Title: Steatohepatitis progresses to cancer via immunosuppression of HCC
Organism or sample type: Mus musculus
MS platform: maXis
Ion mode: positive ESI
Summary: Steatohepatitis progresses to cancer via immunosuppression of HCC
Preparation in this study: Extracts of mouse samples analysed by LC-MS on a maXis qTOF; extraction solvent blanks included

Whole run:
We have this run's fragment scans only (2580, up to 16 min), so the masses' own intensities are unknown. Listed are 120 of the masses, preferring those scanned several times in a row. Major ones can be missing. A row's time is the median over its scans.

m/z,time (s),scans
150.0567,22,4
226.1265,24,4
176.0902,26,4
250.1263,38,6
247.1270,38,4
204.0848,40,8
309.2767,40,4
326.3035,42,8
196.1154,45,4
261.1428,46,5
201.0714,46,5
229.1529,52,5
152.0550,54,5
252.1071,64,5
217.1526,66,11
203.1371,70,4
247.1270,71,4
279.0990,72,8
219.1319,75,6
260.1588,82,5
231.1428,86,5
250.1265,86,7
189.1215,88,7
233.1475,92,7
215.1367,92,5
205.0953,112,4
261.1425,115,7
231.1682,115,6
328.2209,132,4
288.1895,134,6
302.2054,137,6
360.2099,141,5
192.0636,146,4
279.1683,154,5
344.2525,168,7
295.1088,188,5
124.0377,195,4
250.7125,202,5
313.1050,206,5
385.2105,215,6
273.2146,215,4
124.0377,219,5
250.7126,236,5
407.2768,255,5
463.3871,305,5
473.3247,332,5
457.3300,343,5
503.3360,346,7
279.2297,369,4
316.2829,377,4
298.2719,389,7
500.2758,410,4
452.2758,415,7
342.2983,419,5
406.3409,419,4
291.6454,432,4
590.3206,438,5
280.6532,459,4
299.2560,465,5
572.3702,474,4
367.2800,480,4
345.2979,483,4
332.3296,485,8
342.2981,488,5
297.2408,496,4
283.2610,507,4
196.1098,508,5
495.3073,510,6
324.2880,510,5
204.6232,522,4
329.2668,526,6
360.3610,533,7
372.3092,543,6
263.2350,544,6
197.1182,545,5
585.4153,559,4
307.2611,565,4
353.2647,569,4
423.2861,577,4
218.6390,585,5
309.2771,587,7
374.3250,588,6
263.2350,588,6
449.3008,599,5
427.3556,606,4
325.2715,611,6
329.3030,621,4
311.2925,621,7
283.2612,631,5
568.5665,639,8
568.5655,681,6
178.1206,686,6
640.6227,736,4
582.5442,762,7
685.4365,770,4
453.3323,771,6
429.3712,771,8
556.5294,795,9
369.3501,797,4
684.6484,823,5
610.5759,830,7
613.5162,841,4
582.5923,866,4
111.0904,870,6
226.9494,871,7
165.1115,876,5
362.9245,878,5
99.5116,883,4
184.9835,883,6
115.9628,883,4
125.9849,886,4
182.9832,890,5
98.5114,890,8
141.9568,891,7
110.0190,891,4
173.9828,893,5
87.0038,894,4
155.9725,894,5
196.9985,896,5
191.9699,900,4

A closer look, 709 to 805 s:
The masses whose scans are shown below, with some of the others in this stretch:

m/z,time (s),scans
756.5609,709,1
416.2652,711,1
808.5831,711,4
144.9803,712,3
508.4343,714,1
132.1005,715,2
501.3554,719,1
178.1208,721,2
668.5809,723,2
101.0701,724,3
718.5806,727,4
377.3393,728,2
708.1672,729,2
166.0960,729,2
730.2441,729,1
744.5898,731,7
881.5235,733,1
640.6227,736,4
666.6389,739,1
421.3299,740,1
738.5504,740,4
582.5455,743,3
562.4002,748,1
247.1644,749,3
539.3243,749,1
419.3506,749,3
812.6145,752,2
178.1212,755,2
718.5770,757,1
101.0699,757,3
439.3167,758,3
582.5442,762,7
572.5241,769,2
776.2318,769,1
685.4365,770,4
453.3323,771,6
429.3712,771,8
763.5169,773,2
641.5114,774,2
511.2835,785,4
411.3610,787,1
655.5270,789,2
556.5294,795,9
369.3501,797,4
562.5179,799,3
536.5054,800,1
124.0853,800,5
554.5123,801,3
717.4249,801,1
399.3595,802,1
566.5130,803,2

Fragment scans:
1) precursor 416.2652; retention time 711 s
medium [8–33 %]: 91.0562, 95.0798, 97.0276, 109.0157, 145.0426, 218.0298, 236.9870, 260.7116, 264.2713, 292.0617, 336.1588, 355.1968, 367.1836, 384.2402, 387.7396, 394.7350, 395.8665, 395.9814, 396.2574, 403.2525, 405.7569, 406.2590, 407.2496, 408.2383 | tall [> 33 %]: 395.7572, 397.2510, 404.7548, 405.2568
Mass differences fit HF to 396.2574, CH4O to 384.2402. Formula: undetermined. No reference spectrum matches.

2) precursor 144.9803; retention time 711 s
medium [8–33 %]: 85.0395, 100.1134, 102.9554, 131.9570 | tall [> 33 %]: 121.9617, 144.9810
Reads as inorganic or metal-containing ion. This scan alone may not settle the call. (p = 0.78)

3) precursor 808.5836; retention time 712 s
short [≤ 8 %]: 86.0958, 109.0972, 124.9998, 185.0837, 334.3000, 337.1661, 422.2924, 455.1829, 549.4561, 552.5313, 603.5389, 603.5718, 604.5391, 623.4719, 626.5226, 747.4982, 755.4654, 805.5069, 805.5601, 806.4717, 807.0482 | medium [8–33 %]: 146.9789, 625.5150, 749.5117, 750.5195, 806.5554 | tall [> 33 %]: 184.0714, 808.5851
A weak lead: PC 38:5, C46H82NO8P, [M+H]+. This scan alone may not settle the call. (p = 0.69).
Peaks: 86.0958 C5H12N+; 124.9998 C2H6O4P+; 184.0714 C5H15NO4P+; 749.5117 C43H74O8P+ (loss of C3H9N); 808.5851 precursor

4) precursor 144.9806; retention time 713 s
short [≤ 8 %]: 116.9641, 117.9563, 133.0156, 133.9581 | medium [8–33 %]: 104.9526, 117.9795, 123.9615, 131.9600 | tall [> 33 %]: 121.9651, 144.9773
Reads as inorganic or metal-containing ion. (p = 0.80)

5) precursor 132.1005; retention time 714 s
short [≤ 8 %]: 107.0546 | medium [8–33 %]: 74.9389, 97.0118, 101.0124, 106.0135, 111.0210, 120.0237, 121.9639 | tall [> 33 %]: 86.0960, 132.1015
C6H14NO2+; most likely C6H13NO2 as [M+H]+. No structure assigned.

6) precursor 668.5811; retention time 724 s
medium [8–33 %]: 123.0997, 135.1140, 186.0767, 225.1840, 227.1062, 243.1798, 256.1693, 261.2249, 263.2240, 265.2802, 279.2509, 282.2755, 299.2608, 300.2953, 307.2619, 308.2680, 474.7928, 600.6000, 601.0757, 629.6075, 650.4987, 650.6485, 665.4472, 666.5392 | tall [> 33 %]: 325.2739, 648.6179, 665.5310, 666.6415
Tentative composition C40H78NO6+. This scan alone may not settle the call. Much of the strong signal is not assigned to this ion.

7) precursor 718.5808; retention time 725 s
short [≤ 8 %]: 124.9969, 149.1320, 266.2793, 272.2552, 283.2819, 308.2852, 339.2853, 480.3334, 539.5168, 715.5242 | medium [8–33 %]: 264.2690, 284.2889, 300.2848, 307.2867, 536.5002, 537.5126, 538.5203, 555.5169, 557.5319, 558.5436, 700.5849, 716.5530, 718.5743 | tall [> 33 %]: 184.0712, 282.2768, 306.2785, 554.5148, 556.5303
Mass differences fit C6H10O5 to 556.5303, C6H12O6 to 538.5203. Formula candidates: C39H81N3O6P+, score 0.18. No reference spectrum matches.

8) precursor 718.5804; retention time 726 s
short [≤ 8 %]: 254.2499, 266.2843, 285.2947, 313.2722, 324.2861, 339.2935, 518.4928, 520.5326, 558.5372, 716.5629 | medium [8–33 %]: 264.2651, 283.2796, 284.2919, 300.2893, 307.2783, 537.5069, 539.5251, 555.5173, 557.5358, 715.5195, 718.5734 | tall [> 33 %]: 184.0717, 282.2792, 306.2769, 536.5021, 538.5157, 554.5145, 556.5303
Mass differences fit C6H10O5 to 556.5303, C6H12O6 to 538.5157. Formula: undetermined. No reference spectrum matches.

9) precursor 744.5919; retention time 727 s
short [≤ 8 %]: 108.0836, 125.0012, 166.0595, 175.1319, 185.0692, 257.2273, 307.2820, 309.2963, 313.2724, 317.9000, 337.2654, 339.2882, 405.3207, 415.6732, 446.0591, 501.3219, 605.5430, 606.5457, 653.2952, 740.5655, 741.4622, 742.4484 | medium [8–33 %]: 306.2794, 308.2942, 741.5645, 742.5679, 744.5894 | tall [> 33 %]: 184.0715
A weak lead: PC O-34:2, C42H82NO7P, [M+H]+. (p = 0.58).
Peaks: 175.1319 C9H19O3+; 184.0715 C5H15NO4P+; 306.2794 C20H36NO+; 308.2942 C20H38NO+; 605.5430 C39H73O4+; 744.5894 precursor

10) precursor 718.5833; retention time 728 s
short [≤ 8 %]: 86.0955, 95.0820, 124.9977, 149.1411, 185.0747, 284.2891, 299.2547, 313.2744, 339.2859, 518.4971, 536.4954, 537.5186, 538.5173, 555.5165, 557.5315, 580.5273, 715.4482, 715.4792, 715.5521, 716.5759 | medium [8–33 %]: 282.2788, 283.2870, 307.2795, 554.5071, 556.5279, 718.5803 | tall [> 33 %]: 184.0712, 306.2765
Tentative composition C39H81N3O6P+. (p = 0.58).
Peaks: 282.2788 C18H36NO+; 306.2765 C20H36NO+; 718.5803 precursor

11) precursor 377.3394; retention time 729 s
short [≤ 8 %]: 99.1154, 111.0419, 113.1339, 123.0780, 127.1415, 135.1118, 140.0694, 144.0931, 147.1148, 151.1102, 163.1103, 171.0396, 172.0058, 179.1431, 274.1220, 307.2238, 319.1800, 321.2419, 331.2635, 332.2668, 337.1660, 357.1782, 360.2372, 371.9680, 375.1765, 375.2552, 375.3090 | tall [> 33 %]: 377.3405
Tentative composition C25H45O2+. This scan alone may not settle the call.

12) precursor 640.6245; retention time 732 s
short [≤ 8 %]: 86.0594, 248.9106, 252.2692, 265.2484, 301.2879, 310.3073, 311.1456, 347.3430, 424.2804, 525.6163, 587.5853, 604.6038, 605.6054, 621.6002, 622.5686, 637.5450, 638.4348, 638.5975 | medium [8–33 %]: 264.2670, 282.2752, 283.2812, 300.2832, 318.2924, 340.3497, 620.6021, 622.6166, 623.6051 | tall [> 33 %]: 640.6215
A weak lead: Cer 40:0;O3, C40H81NO4, [M+H]+.

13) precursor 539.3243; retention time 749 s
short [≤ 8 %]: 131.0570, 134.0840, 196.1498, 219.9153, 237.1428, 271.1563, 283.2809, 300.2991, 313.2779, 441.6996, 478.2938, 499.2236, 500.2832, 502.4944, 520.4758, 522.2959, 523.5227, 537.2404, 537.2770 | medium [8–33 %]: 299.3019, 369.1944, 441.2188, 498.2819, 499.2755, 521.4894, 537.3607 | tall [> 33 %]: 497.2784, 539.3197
Mass differences fit NH3 to 522.2959, C3H6 to 497.2784. Formula: undetermined. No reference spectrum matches.

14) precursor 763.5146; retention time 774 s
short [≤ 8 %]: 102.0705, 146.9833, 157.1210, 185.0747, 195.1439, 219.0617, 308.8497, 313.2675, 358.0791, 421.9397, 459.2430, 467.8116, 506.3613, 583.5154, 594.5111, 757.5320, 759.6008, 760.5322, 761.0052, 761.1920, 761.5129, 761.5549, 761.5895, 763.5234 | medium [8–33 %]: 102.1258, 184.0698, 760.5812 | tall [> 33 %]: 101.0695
Low-mass fragments fit 102.1258 C6H16N+, 101.0695 C4H9N2O+. Formula: undetermined. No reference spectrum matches.

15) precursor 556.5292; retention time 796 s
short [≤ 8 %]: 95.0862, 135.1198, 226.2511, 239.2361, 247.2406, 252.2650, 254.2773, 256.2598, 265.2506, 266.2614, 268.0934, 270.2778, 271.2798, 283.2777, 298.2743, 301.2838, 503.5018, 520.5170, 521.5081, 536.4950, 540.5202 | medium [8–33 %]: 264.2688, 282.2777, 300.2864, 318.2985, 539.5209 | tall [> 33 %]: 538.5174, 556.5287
Likely the lipid Cer 34:0;O3 (C34H69NO4, [M+H]+). (p = 0.78).
Peaks: 95.0862 C7H11+; 226.2511 C15H32N+; 239.2361 C16H31O+; 247.2406 C18H31+; 252.2650 C17H34N+; 256.2598 C16H34NO+; 264.2688 C18H34N+; 265.2506 C18H33O+; 270.2778 C17H36NO+; 282.2777 C18H36NO+; 300.2864 C18H38NO2+; 301.2838 C22H37+; 318.2985 C18H40NO3+; 538.5174 C34H68NO3+ (loss of H2O); 556.5287 precursor

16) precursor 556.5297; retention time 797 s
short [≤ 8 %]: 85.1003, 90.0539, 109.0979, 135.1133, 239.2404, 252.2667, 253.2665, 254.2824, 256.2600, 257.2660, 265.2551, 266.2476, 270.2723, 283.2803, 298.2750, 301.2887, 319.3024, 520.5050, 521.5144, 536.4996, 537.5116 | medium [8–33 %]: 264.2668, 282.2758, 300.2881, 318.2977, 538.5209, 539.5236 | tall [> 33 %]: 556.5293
Ion formula C34H70NO4+; adduct and structure open. (p = 1.00).
Peaks: 252.2667 C17H34N+; 254.2824 C17H36N+; 256.2600 C16H34NO+; 264.2668 C18H34N+; 282.2758 C18H36NO+; 300.2881 C18H38NO2+; 318.2977 C18H40NO3+; 520.5050 C34H66NO2+ (loss of 2 H2O); 556.5293 precursor

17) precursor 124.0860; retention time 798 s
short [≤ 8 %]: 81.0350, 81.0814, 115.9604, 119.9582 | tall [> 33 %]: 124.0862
Tentative composition C6H10N3+.

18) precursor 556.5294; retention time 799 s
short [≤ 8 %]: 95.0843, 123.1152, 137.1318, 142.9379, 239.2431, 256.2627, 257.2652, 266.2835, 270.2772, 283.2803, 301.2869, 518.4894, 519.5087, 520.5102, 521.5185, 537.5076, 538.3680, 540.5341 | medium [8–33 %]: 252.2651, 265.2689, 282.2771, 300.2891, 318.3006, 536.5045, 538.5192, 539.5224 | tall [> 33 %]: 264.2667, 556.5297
Ion formula C34H70NO4+; adduct and structure open. This scan alone may not settle the call. (p = 0.91).
Peaks: 95.0843 C7H11+; 123.1152 C9H15+; 252.2651 C17H34N+; 256.2627 C16H34NO+; 264.2667 C18H34N+; 266.2835 C18H36N+; 270.2772 C17H36NO+; 282.2771 C18H36NO+; 300.2891 C18H38NO2+; 301.2869 C22H37+; 318.3006 C18H40NO3+; 538.5192 C34H68NO3+ (loss of H2O); 556.5297 precursor

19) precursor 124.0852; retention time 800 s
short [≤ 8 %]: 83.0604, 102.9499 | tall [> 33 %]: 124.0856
Tentative composition C6H10N3+. This scan alone may not settle the call. (p = 0.89).
Peaks: 83.0604 C4H7N2+ (loss of C2H3N); 124.0856 precursor

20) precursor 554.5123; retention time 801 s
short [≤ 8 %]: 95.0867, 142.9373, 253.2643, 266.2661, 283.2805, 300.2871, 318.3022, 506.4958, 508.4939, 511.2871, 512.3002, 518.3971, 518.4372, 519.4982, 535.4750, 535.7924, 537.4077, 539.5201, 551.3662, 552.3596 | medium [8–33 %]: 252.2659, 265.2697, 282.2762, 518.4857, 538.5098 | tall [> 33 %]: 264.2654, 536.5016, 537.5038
A weak lead: Cer 34:1;O3, C34H67NO4, [M+H]+. (p = 0.50).
Peaks: 252.2659 C17H34N+; 264.2654 C18H34N+; 282.2762 C18H36NO+; 518.4857 C34H64NO2+ (loss of 2 H2O); 536.5016 C34H66NO3+ (loss of H2O)

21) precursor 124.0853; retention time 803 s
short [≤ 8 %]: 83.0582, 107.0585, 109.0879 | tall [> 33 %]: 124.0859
Tentative composition C6H10N3+. (p = 0.54).
Peaks: 83.0582 C4H7N2+ (loss of C2H3N); 107.0585 C6H7N2+ (loss of NH3); 124.0859 precursor

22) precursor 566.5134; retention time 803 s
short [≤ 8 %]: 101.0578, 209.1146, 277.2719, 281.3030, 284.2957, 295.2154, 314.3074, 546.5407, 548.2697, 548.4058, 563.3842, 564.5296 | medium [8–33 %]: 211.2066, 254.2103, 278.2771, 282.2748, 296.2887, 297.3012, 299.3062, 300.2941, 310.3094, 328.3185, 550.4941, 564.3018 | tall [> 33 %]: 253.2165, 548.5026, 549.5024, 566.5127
Tentative composition C35H68NO4+. (p = 0.79).
Peaks: 101.0578 C5H9O2+; 209.1146 C12H17O3+; 253.2165 C16H29O2+; 254.2103 C15H28NO2+; 282.2748 C18H36NO+; 310.3094 C20H40NO+; 328.3185 C20H42NO2+; 548.5026 C35H66NO3+ (loss of H2O); 566.5127 precursor

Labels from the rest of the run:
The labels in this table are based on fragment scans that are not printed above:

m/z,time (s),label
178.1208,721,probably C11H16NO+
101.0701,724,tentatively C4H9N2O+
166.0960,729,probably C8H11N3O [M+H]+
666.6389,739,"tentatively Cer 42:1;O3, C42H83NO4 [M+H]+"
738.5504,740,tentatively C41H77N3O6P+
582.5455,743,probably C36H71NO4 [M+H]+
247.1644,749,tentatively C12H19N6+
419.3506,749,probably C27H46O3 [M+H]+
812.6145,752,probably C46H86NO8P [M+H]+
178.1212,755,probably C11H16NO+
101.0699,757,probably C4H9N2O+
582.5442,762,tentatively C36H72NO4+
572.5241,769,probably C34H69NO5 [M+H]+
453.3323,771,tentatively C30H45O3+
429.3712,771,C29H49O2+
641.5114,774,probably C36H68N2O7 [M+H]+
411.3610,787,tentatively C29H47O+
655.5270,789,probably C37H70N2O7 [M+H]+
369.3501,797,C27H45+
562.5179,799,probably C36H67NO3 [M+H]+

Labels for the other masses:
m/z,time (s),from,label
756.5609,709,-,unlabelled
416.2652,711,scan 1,unlabelled
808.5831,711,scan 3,"tentatively PC 38:5, C46H82NO8P [M+H]+"
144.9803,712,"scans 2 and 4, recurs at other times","probably an inorganic or metal-containing ion (perhaps background, or a peak's tail)"
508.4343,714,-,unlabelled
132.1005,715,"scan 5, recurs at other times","probably C6H13NO2 [M+H]+ (perhaps background, or a peak's tail)"
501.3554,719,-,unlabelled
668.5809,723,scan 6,tentatively C40H78NO6+ (the spectrum may be mixed)
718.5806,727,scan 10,tentatively C39H81N3O6P+
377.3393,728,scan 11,tentatively C25H45O2+
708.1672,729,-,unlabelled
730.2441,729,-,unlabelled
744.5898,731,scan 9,"tentatively PC O-34:2, C42H82NO7P [M+H]+"
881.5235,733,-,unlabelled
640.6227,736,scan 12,"tentatively Cer 40:0;O3, C40H81NO4 [M+H]+"
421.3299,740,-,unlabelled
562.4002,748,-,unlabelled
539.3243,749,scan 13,unlabelled
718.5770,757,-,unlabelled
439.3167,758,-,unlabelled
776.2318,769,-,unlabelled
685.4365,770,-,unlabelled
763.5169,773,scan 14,unlabelled
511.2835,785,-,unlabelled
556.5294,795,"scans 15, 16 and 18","likely Cer 34:0;O3, C34H69NO4 [M+H]+"
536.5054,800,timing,probably [M+H-H2O]+ of the molecule that gives 554.5123 (tentatively Cer 34:1;O3)
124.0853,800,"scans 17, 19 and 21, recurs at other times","tentatively C6H10N3+ (perhaps background, or a peak's tail)"
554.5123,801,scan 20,"tentatively Cer 34:1;O3, C34H67NO4 [M+H]+"
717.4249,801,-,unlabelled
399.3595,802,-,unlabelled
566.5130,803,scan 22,tentatively C35H68NO4+

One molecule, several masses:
- At 801 s, 2 masses probably come from one molecule, tentatively Cer 34:1;O3 (C34H67NO4): 554.5123 [M+H]+ and 536.5054 [M+H-H2O]+.